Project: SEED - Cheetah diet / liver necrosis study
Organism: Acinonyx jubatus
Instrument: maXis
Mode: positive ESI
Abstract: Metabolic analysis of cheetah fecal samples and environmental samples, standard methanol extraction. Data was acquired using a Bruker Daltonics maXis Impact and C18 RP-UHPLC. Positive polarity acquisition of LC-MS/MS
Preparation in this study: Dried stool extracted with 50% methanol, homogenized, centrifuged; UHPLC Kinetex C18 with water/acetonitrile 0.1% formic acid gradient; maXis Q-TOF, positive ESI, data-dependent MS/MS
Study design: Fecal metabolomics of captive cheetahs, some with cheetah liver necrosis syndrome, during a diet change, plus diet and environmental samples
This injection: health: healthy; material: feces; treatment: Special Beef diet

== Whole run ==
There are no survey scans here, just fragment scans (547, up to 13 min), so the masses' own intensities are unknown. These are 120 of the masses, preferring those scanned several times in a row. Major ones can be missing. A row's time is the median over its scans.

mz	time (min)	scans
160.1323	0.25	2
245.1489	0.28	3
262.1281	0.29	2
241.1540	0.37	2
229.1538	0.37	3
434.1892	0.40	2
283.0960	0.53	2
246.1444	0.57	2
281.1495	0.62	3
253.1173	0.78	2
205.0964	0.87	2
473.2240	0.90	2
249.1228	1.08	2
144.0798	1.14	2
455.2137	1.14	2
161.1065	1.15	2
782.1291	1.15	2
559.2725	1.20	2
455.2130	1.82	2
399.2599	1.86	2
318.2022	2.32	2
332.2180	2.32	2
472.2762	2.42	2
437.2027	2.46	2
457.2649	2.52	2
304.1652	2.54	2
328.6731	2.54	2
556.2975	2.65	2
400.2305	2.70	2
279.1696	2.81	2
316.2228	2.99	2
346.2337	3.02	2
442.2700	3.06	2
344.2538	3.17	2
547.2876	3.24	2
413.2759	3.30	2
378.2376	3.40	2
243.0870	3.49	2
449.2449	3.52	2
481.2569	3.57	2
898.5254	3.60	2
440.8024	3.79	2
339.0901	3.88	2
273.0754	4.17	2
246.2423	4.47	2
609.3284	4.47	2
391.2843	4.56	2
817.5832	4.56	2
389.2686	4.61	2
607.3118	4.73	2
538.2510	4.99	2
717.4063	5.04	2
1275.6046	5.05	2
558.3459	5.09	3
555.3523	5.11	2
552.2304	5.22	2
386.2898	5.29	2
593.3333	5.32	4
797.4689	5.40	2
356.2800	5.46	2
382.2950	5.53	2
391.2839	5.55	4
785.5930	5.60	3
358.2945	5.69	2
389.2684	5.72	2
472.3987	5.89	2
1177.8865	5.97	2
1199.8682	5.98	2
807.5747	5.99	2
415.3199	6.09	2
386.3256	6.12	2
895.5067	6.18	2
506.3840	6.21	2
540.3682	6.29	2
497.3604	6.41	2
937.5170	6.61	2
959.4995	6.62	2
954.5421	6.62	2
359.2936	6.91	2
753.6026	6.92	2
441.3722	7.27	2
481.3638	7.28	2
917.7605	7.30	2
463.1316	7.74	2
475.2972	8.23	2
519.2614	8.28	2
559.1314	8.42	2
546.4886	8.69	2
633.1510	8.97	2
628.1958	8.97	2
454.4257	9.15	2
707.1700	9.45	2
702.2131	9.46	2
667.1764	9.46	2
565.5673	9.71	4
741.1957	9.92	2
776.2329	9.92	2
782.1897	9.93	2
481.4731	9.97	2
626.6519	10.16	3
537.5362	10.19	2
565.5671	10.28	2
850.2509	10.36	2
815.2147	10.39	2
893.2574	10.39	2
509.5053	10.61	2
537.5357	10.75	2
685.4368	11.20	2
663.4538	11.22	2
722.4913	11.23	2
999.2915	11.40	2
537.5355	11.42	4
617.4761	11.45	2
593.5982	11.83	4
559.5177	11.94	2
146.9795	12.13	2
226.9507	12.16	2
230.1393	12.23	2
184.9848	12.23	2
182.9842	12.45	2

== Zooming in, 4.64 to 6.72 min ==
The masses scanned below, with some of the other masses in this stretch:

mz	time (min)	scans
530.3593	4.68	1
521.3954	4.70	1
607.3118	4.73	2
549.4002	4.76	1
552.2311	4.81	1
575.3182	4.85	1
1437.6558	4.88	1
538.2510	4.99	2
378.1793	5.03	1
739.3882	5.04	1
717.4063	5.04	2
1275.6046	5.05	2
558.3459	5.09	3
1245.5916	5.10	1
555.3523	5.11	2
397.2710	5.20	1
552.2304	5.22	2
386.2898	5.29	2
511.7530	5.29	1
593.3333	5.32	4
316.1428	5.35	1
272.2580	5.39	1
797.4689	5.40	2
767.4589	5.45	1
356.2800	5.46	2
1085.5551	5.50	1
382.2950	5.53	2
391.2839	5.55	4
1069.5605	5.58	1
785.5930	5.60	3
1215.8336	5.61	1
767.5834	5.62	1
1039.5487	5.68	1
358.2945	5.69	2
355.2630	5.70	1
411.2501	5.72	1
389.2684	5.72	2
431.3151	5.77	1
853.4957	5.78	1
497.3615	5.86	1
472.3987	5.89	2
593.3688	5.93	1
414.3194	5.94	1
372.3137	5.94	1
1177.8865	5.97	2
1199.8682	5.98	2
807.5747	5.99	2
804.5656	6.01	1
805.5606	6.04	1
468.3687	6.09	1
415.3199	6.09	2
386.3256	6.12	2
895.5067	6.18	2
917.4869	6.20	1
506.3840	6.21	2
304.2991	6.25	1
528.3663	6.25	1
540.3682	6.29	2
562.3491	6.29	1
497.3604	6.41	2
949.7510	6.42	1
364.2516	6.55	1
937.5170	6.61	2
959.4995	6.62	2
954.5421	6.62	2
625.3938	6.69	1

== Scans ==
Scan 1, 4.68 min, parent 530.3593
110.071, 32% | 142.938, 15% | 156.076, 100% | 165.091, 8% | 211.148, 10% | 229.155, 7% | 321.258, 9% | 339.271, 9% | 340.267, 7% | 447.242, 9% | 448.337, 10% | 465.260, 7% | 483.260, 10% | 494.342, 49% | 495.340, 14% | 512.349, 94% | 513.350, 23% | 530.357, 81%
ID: [M+H]+ of C30H47N3O5; probably His-DCA, CC(CCC(=O)NC(Cc1cnc[nH]1)C(=O)O)C1CCC2C3CCC4CC(O)CCC4(C)C3CC(O)C12C or a near isomer.
Peak assignments:
110.071 C5H8N3+
156.076 C6H10N3O2+
165.091 C10H13O2+
211.148 C16H19+
321.258 C24H33+
448.337 C27H46NO4+ (loss of C3H2N2O)
495.340 C30H45N3O3+•
512.349 C30H46N3O4+ (loss of H2O)
530.357 precursor

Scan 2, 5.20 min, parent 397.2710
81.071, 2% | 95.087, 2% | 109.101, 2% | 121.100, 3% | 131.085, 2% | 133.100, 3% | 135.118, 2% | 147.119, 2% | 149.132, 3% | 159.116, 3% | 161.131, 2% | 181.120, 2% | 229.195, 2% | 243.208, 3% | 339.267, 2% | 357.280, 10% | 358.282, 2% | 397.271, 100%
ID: The ion is C24H38NaO3+. A better scan would help confirm this.
Peak assignments:
109.101 C8H13+
121.100 C9H13+
131.085 C10H11+
133.100 C10H13+
149.132 C11H17+
159.116 C12H15+
161.131 C12H17+
181.120 C11H17O2+
229.195 C17H25+ (loss of C7H13NaO3)
339.267 C24H35O+
397.271 precursor

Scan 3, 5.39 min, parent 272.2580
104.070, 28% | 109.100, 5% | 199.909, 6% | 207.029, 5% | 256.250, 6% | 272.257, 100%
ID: Likely formula C16H33NO2 ([M+H]+, ion C16H34NO2+).
Peak assignments:
104.070 C4H10NO2+ (loss of C12H24)
109.100 C8H13+
272.257 precursor
Candidates, with the chance of each:
2-(Dodecyldimethylammonio)acetate, CCCCCCCCCCCC[N+](C)(C)CC(=O)[O-] as [M+H]+ (0.35)
Dodecyl methacrylate, C=C(C)C(=O)OCCCCCCCCCCCC as [M+NH4]+ (0.04)
none of these (0.61)

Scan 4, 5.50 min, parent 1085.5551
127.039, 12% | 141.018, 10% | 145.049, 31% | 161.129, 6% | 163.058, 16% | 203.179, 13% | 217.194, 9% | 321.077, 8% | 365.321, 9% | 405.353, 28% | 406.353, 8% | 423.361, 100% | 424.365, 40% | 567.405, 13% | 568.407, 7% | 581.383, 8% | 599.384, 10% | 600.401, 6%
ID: [M+H]+ of C54H84O22; a weak lead is CC1=C(O)C(=O)CC(OC2CC(C)(C)CC3C4=CCC5C6(C)CCC(OC7OC(C(=O)O)C(O)C(O)C7OC7OC(CO)C(O)C(O)C7OC7OC(CO)C(O)C(O)C7O)C(C)(CO)C6CCC5(C)C4(C)CCC23C)O1 or something close to it.
Peak assignments:
127.039 C6H7O3+
141.018 C6H5O4+
145.049 C6H9O4+
163.058 C6H11O5+
203.179 C15H23+
217.194 C16H25+
405.353 C23H49O5+
423.361 C30H47O+

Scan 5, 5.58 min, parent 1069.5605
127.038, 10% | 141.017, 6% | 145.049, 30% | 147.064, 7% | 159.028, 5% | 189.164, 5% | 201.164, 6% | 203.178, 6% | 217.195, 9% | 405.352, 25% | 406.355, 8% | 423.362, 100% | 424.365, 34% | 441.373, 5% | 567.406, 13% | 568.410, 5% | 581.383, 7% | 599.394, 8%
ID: [M+H]+ of C54H84O21; probably Soyasaponin bg, CC1=C(O)C(=O)CC(OC2CC(C)(C)CC3C4=CCC5C6(C)CCC(OC7OC(C(=O)O)C(O)C(O)C7OC7OC(CO)C(O)C(O)C7OC7OC(C)C(O)C(O)C7O)C(C)(CO)C6CCC5(C)C4(C)CCC23C)O1 or a near isomer.
Peak assignments:
127.038 C6H7O3+
141.017 C6H5O4+
145.049 C6H9O4+
147.064 C6H11O4+
159.028 C6H7O5+
203.178 C15H23+
217.195 C16H25+
405.352 C30H45+
423.362 C30H47O+
441.373 C30H49O2+

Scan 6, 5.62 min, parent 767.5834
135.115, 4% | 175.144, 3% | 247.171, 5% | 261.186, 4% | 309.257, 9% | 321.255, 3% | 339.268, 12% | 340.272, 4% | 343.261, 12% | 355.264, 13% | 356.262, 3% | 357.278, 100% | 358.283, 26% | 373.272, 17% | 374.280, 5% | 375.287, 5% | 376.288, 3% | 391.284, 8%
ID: [M+H]+ of C48H78O7; a weak lead is CC(CCC(=O)OC1CCC2(C)C(C1)CC(O)C1C2CCC2(C)C(C(C)CCC(=O)O)CCC12)C1CCC2C3C(O)CC4CC(O)CCC4(C)C3CCC12C or something close to it.
Peak assignments:
135.115 C10H15+
309.257 C23H33+
339.268 C24H35O+
343.261 C23H35O2+
357.278 C24H37O2+
373.272 C24H37O3+
375.287 C24H39O3+
391.284 C24H39O4+
Candidates for C48H78O7 [M+H]+, with the chance of each:
CC(CCC(=O)OC1CCC2(C)C(CCC3C2CC(O)C2(C)C(C(C)CCC(=O)O)CCC32)C1)C1CCC2C3CCC4CC(O)CCC4(C)C3CC(O)C12C (0.10)
CC(CCC(=O)OC1CCC2(C)C(C1)CC(O)C1C2CCC2(C)C(C(C)CCC(=O)O)CCC12)C1CCC2C3C(O)CC4CC(O)CCC4(C)C3CCC12C (0.10)
CC(CCC(=O)O)C1CCC2C3C(O)CC4CC(OC(=O)CCC(C)C5CCC6C7CCC8CC(O)CCC8(C)C7CC(O)C56C)CCC4(C)C3CCC12C (0.04)
CC(CCC(=O)OC1CCC2(C)C(CCC3C2CC(O)C2(C)C(C(C)CCC(=O)O)CCC32)C1)C1CCC2C3C(O)CC4CC(O)CCC4(C)C3CCC12C (0.03)
none of these (0.73)

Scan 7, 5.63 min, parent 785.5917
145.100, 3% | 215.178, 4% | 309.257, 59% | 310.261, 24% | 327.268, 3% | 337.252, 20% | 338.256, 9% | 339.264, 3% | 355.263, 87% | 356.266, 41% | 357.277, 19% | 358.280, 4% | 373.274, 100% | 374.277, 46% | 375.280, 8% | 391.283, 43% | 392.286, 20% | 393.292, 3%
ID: Tentative composition C48H81O8+.
Peak assignments:
309.257 C23H33+
337.252 C24H33O+
355.263 C24H35O2+
357.277 C24H37O2+
373.274 C24H37O3+
391.283 C24H39O4+

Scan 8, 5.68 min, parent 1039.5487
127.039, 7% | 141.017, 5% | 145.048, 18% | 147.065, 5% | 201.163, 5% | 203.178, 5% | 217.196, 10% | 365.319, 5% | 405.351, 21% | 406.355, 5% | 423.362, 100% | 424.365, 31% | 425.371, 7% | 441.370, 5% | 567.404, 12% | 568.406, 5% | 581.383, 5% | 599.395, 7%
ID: [M+H]+ of C53H82O20; probably 3-Rha(1-2)Ara(1-2)GluA-22-DDMP Soyasaponenol B (NMR), CC1=C(O)C(=O)CC(OC2CC(C)(C)CC3C4=CCC5C6(C)CCC(OC7OC(C(=O)O)C(O)C(O)C7OC7OCC(O)C(O)C7OC7OC(C)C(O)C(O)C7O)C(C)(CO)C6CCC5(C)C4(C)CCC23C)O1 or a near isomer. Likely class: Organooxygen compounds.
Peak assignments:
127.039 C6H7O3+
141.017 C6H5O4+
145.048 C6H9O4+
147.065 C6H11O4+
201.163 C15H21+
203.178 C15H23+
365.319 C27H41+
405.351 C30H45+
423.362 C30H47O+
441.370 C30H49O2+
581.383 C36H53O6+

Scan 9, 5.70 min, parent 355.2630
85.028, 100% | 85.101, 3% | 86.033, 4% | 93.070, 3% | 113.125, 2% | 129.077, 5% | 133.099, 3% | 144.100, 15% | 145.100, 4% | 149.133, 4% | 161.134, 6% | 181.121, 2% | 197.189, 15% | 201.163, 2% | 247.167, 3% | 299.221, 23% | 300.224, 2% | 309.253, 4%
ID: Tentative composition C24H35O2+. This spectrum alone may not be enough to confirm it.
Peak assignments:
85.028 C4H5O2+
197.189 C13H25O+ (loss of C11H10O)

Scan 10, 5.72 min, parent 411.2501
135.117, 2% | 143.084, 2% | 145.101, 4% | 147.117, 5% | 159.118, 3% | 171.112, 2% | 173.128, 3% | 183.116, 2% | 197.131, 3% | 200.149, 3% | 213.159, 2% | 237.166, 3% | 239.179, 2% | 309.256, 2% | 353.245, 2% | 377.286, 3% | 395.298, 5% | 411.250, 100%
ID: The ion is C24H36NaO4+. A better scan would help confirm this.

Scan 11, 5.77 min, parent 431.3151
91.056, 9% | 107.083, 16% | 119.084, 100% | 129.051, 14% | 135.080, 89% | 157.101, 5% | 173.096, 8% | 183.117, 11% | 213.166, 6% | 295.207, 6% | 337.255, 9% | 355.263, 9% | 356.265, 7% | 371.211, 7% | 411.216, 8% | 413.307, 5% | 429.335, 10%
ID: The ion is C27H43O4+. Likely class: Steroids and steroid derivatives. A better scan would help confirm this.
Peak assignments:
119.084 C9H11+
135.080 C9H11O+
157.101 C12H13+
173.096 C12H13O+
183.117 C14H15+
355.263 C24H35O2+ (loss of C3H8O2)
Candidates, with the chance of each:
CC(CCCC(C)C1CCC2C3C(O)CC4CC(O)C(O)CC4(C)C3CC(O)C12C)C(=O)O as [M+H-2H2O]+ (0.12)
CC1=C(CCC(C)CO)OC2CC3C4CCC5CC(O)CCC5(C)C4CC(=O)C3(C)C12 as [M+H]+ (0.05)
none of these (0.83)

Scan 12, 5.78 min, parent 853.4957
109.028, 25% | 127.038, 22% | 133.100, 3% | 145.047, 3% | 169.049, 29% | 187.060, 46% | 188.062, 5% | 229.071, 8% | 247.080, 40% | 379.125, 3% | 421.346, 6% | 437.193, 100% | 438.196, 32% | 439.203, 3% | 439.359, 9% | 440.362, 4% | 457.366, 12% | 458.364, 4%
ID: Likely formula C45H72O15 ([M+H]+, ion C45H73O15+).
Peak assignments:
109.028 C6H5O2+
127.038 C6H7O3+
169.049 C8H9O4+
187.060 C8H11O5+
247.080 C10H15O7+
421.346 C30H45O+
437.193 C26H29O6+
457.366 C30H49O3+

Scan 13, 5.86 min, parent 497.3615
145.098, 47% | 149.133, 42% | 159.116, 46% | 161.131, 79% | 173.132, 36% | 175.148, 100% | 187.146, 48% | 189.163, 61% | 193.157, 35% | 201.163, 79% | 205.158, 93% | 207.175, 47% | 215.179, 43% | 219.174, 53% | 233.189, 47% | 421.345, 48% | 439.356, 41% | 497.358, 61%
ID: By mass alone: 173.132 C13H17+, 161.131 C12H17+, 159.116 C12H15+.

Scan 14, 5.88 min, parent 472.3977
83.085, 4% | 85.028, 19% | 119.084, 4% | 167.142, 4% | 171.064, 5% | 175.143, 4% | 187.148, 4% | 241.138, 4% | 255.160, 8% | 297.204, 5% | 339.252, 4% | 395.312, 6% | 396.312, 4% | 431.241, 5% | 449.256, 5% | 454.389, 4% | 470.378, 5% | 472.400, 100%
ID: Tentative composition C27H54NO5+.
Peak assignments:
83.085 C6H11+
85.028 C4H5O2+
119.084 C9H11+
167.142 C11H19O+
171.064 C8H11O4+
187.148 C14H19+
395.312 C24H43O4+
454.389 C27H52NO4+ (loss of H2O)
472.400 precursor

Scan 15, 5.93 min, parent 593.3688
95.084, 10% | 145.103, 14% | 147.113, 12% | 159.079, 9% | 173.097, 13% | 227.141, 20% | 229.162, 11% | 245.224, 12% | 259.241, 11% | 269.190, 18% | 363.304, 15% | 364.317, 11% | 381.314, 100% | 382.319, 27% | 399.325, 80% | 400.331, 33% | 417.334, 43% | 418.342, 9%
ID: Likely formula C33H52O9 ([M+H]+, ion C33H53O9+).
Peak assignments:
95.084 C7H11+
159.079 C11H11O+
227.141 C16H19O+
245.224 C18H29+
259.241 C19H31+
363.304 C27H39+
381.314 C27H41O+
399.325 C27H43O2+ (loss of C6H10O7)
417.334 C27H45O3+ (loss of C6H8O6)

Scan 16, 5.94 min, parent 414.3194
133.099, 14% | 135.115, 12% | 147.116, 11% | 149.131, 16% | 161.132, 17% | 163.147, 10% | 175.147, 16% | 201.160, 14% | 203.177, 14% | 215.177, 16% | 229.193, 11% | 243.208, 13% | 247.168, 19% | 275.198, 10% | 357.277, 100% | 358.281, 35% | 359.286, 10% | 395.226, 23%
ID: The ion is C23H44NO5+. A better scan would help confirm this. Much of the strong signal is not assigned to this ion.

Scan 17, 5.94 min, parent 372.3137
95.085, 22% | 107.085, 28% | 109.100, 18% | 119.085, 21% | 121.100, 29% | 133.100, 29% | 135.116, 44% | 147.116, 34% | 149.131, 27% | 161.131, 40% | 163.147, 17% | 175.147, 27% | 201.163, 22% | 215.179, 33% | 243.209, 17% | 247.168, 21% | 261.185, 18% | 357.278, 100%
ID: By mass alone: 163.147 C12H19+, 161.131 C12H17+, 149.131 C11H17+, 147.116 C11H15+, 135.116 C10H15+, 133.100 C10H13+, 121.100 C9H13+, 119.085 C9H11+, 107.085 C8H11+, 95.085 C7H11+.

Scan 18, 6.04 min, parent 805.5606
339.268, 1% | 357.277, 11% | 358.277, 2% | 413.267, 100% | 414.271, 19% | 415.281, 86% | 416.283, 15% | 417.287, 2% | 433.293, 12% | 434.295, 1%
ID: Likely formula C48H78O8 ([M+Na]+, ion C48H78NaO8+). Another ion of the same compound would help confirm this.
Peak assignments:
357.277 C24H37O2+

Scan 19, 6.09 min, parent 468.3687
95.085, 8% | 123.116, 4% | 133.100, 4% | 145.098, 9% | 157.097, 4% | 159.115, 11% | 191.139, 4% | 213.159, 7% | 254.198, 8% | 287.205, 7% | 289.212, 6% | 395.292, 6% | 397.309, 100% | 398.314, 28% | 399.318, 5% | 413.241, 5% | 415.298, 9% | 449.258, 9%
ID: [M+NH4]+ of C27H46O5; probably trihydroxycholestanoic acid, CC(CCCC(C)C1CCC2C3C(O)CC4CC(O)CCC4(C)C3CC(O)C12C)C(=O)O or a near isomer. Likely class: Steroids and steroid derivatives.
Peak assignments:
95.085 C7H11+
123.116 C9H15+
133.100 C10H13+
397.309 C27H41O2+
Candidates for C27H46O5 [M+NH4]+, with the chance of each:
trihydroxycholestanoic acid, CC(CCCC(C)C1CCC2C3C(O)CC4CC(O)CCC4(C)C3CC(O)C12C)C(=O)O (0.10)
CCCC1C(O)C2C(CC(O)C3(C)C(C(C)CCC(=O)O)CCC23)C2(C)CCC(O)CC12 (0.05)
1beta,3alpha,7alpha-trihydroxy-5beta-cholestan-26-oic acid, CC(CCCC(C)C1CCC2C3C(O)CC4CC(O)CC(O)C4(C)C3CCC12C)C(=O)O (0.04)
CC(CCCC(C)C1C(O)CC2C3C(O)CC4CC(O)CCC4(C)C3CCC21C)C(=O)O (0.04)
none of these (0.77)

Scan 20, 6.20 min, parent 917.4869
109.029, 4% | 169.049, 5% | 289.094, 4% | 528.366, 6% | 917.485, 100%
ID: Likely formula C47H74O16 ([M+Na]+, ion C47H74NaO16+). Another ion of the same compound would help confirm this.
Peak assignments:
109.029 C6H5O2+
169.049 C8H9O4+
528.366 C29H52O8+•
917.485 precursor

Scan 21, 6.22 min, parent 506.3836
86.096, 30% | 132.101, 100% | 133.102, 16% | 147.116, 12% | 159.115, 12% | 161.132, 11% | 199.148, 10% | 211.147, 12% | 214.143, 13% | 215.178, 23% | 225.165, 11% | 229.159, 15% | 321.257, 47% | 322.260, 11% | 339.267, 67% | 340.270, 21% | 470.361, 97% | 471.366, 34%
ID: [M+H]+ of C30H51NO5; probably leucinodeoxycholic acid, CC(C)CC(NC(=O)CCC(C)C1CCC2C3CCC4CC(O)CCC4(C)C3CC(O)C12C)C(=O)O or a near isomer. Likely class: Steroids and steroid derivatives.
Peak assignments:
86.096 C5H12N+
132.101 C6H14NO2+
147.116 C11H15+
159.115 C12H15+
161.132 C12H17+
199.148 C15H19+
211.147 C16H19+
214.143 C11H20NO3+
215.178 C16H23+
470.361 C30H48NO3+ (loss of 2 H2O)

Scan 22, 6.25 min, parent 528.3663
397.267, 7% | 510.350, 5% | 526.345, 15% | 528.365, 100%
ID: Comes out with scan 21, and the two masses fit one molecule, C30H51NO5, as [M+H]+ there and [M+Na]+ here. So this ion is probably C30H51NNaO5+.

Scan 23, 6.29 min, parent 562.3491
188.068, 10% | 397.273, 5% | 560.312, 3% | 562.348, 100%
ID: [M+Na]+ of C33H49NO5; probably Phe-DCA, CC(CCC(=O)NC(Cc1ccccc1)C(=O)O)C1CCC2C3CCC4CC(O)CCC4(C)C3CC(O)C12C or a near isomer.
Peak assignments:
188.068 C9H11NNaO2+
397.273 C26H37O3+ (loss of C7H12NNaO2)
562.348 precursor
Candidates for C33H49NO5 [M+Na]+, with the chance of each:
Phe-DCA, CC(CCC(=O)NC(Cc1ccccc1)C(=O)O)C1CCC2C3CCC4CC(O)CCC4(C)C3CC(O)C12C (0.16)
CC(CCC(=O)NC(Cc1ccccc1)C(=O)O)C1CCC2C3C(O)CC4CCCCC4(C)C3CC(O)C12C (in silico) (0.03)
none of these (0.81)

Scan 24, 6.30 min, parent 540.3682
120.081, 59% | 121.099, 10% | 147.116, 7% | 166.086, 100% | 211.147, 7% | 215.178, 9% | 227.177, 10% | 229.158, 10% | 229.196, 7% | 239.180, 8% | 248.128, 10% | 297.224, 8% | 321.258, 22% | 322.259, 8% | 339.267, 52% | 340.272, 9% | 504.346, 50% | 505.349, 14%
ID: Comes out with scan 23, and the two masses fit one molecule, C33H49NO5, as [M+Na]+ there and [M+H]+ here. [M+H]+, C33H49NO5, CC(CCC(=O)NC(Cc1ccccc1)C(=O)O)C1CCC2C3CCC4CC(O)CCC4(C)C3CC(O)C12C, Phe-DCA [level 2] Alternative with the same formula: Phenylalanine conjugated chenodeoxycholic acid (CC(CCC(=O)NC(Cc1ccccc1)C(=O)O)C1CCC2C3C(O)CC4CC(O)CCC4(C)C3CCC12C).
Peak assignments:
120.081 C8H10N+
147.116 C11H15+
166.086 C9H12NO2+
211.147 C16H19+
215.178 C16H23+
227.177 C17H23+
229.158 C16H21O+
239.180 C18H23+
248.128 C14H18NO3+
321.258 C24H33+
339.267 C24H35O+
504.346 C33H46NO3+ (loss of 2 H2O)

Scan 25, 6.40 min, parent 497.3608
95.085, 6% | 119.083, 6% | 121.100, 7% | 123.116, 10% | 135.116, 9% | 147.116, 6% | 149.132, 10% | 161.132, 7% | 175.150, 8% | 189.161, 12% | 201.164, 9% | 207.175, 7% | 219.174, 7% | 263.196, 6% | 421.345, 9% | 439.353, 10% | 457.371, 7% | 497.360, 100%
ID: Tentative composition C32H49O4+. A better scan would help confirm this.
Peak assignments:
95.085 C7H11+
121.100 C9H13+
123.116 C9H15+
135.116 C10H15+
147.116 C11H15+
149.132 C11H17+
161.132 C12H17+
201.164 C15H21+
207.175 C14H23O+
219.174 C15H23O+
421.345 C30H45O+ (loss of C2H4O3)
439.353 C30H47O2+ (loss of C2H2O2)
497.360 precursor

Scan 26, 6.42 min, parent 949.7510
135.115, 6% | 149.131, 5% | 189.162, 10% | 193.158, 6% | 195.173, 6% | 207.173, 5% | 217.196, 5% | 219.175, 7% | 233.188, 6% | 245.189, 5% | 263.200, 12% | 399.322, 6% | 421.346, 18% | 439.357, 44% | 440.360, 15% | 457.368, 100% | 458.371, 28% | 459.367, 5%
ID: Tentative composition C60H101O8+.
Peak assignments:
135.115 C10H15+
149.131 C11H17+
189.162 C14H21+
193.158 C13H21O+
195.173 C13H23O+
207.173 C14H23O+
233.188 C16H25O+
245.189 C17H25O+
263.200 C17H27O2+
399.322 C27H43O2+
421.346 C30H45O+
439.357 C30H47O2+
457.368 C30H49O3+
459.367 C26H51O6+

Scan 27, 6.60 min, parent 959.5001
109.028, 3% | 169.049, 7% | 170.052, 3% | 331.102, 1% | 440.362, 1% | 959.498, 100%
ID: Likely formula C49H76O17 ([M+Na]+, ion C49H76NaO17+). Another ion of the same compound would help confirm this.
Peak assignments:
109.028 C6H5O2+
169.049 C8H9O4+
331.102 C14H19O9+
959.498 precursor

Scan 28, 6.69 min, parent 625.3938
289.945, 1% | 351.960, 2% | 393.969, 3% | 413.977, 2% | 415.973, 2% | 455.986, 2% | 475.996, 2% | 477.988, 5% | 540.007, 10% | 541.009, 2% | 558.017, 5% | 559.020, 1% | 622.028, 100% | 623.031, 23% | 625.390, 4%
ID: Tentative composition C34H57O10+. This spectrum alone may not be enough to confirm it. Much of the strong signal is not assigned to this ion.

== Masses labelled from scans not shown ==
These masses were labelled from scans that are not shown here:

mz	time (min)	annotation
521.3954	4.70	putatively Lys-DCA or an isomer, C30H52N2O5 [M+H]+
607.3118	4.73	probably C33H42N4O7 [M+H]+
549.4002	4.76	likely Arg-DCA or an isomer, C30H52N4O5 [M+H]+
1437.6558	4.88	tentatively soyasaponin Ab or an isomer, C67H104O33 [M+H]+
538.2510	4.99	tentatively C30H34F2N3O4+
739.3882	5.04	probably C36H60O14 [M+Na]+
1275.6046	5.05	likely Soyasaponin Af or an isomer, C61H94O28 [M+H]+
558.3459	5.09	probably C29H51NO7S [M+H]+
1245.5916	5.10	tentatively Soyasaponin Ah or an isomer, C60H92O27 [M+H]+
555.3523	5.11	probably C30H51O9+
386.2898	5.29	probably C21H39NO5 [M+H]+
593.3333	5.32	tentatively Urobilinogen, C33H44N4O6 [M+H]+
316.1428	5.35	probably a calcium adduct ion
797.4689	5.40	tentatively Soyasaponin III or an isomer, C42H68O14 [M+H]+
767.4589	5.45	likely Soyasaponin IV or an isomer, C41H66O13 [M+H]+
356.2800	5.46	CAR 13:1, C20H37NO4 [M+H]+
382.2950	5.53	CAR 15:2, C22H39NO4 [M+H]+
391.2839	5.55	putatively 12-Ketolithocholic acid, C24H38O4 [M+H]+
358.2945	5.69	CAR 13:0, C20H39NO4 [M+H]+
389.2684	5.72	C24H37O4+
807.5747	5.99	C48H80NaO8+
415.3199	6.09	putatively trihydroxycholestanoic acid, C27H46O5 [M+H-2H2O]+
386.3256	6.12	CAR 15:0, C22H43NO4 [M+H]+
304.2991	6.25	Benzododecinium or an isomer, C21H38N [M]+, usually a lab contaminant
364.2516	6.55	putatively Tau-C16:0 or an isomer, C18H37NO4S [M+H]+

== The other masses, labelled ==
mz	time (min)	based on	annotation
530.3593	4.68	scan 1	likely His-DCA or an isomer, C30H47N3O5 [M+H]+
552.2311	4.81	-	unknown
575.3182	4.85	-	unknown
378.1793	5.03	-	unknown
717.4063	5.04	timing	probably [M+H]+ of the molecule that gives 739.3882 (C36H60O14)
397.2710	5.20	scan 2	probably C24H38NaO3+
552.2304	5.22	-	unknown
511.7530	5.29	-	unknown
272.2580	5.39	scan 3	probably C16H33NO2 [M+H]+
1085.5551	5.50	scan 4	tentatively CC1=C(O)C(=O)CC(OC2CC(C)(C)CC3C4=CCC5C6(C)CCC(OC7OC(C(=O)O)C(O)C(O)C7OC7OC(CO)C(O)C(O)C7OC7OC(CO)C(O)C(O)C7O)C(C)(CO)C6CCC5(C)C4(C)CCC23C)O1 or an isomer, C54H84O22 [M+H]+
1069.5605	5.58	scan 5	likely Soyasaponin bg or an isomer, C54H84O21 [M+H]+
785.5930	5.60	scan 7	tentatively C48H81O8+
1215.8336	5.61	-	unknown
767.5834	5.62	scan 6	tentatively CC(CCC(=O)OC1CCC2(C)C(C1)CC(O)C1C2CCC2(C)C(C(C)CCC(=O)O)CCC12)C1CCC2C3C(O)CC4CC(O)CCC4(C)C3CCC12C or an isomer, C48H78O7 [M+H]+
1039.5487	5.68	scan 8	likely 3-Rha(1-2)Ara(1-2)GluA-22-DDMP Soyasaponenol B (NMR) or an isomer, C53H82O20 [M+H]+
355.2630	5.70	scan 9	tentatively C24H35O2+
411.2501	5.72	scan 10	probably C24H36NaO4+
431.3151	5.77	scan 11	probably C27H43O4+
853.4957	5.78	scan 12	probably C45H72O15 [M+H]+
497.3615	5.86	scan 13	unknown
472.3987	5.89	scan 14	tentatively C27H54NO5+
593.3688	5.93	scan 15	probably C33H52O9 [M+H]+
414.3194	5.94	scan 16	probably C23H44NO5+ (the spectrum may be mixed)
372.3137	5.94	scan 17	unknown
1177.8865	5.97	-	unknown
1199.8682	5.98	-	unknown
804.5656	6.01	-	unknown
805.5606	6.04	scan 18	probably C48H78O8 [M+Na]+
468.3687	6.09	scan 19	likely trihydroxycholestanoic acid or an isomer, C27H46O5 [M+NH4]+
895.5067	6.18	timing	probably [M+H]+ of the molecule that gives 917.4869 (C47H74O16)
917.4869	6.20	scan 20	probably C47H74O16 [M+Na]+
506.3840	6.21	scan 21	likely leucinodeoxycholic acid or an isomer, C30H51NO5 [M+H]+
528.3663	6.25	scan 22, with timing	probably [M+Na]+ of the molecule that gives 506.3840 (likely leucinodeoxycholic acid or an isomer)
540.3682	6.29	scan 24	putatively Phe-DCA or an isomer, C33H49NO5 [M+H]+
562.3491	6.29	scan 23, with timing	probably [M+Na]+ of the molecule that gives 540.3682 (putatively Phe-DCA or an isomer)
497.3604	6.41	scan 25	tentatively C32H49O4+
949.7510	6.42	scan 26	tentatively C60H101O8+
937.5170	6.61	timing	probably [M+H]+ of the molecule that gives 959.4995 (C49H76O17)
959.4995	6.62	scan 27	probably C49H76O17 [M+Na]+
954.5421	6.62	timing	probably [M+NH4]+ of the molecule that gives 959.4995 (C49H76O17)
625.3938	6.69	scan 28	tentatively C34H57O10+ (the spectrum may be mixed)

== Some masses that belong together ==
- At 5.04 min, 2 masses probably come from one molecule, C36H60O14: 739.3882 [M+Na]+ and 717.4063 [M+H]+.
- At 6.20 min, 2 masses probably come from one molecule, C47H74O16: 917.4869 [M+Na]+ and 895.5067 [M+H]+.
- At 6.21 min, 2 masses probably come from one molecule, likely leucinodeoxycholic acid or an isomer (C30H51NO5): 506.3840 [M+H]+ and 528.3663 [M+Na]+.
- At 6.29 min, 2 masses probably come from one molecule, putatively Phe-DCA or an isomer (C33H49NO5): 540.3682 [M+H]+ and 562.3491 [M+Na]+.
- At 6.62 min, 3 masses probably come from one molecule, C49H76O17: 959.4995 [M+Na]+, 937.5170 [M+H]+ and 954.5421 [M+NH4]+.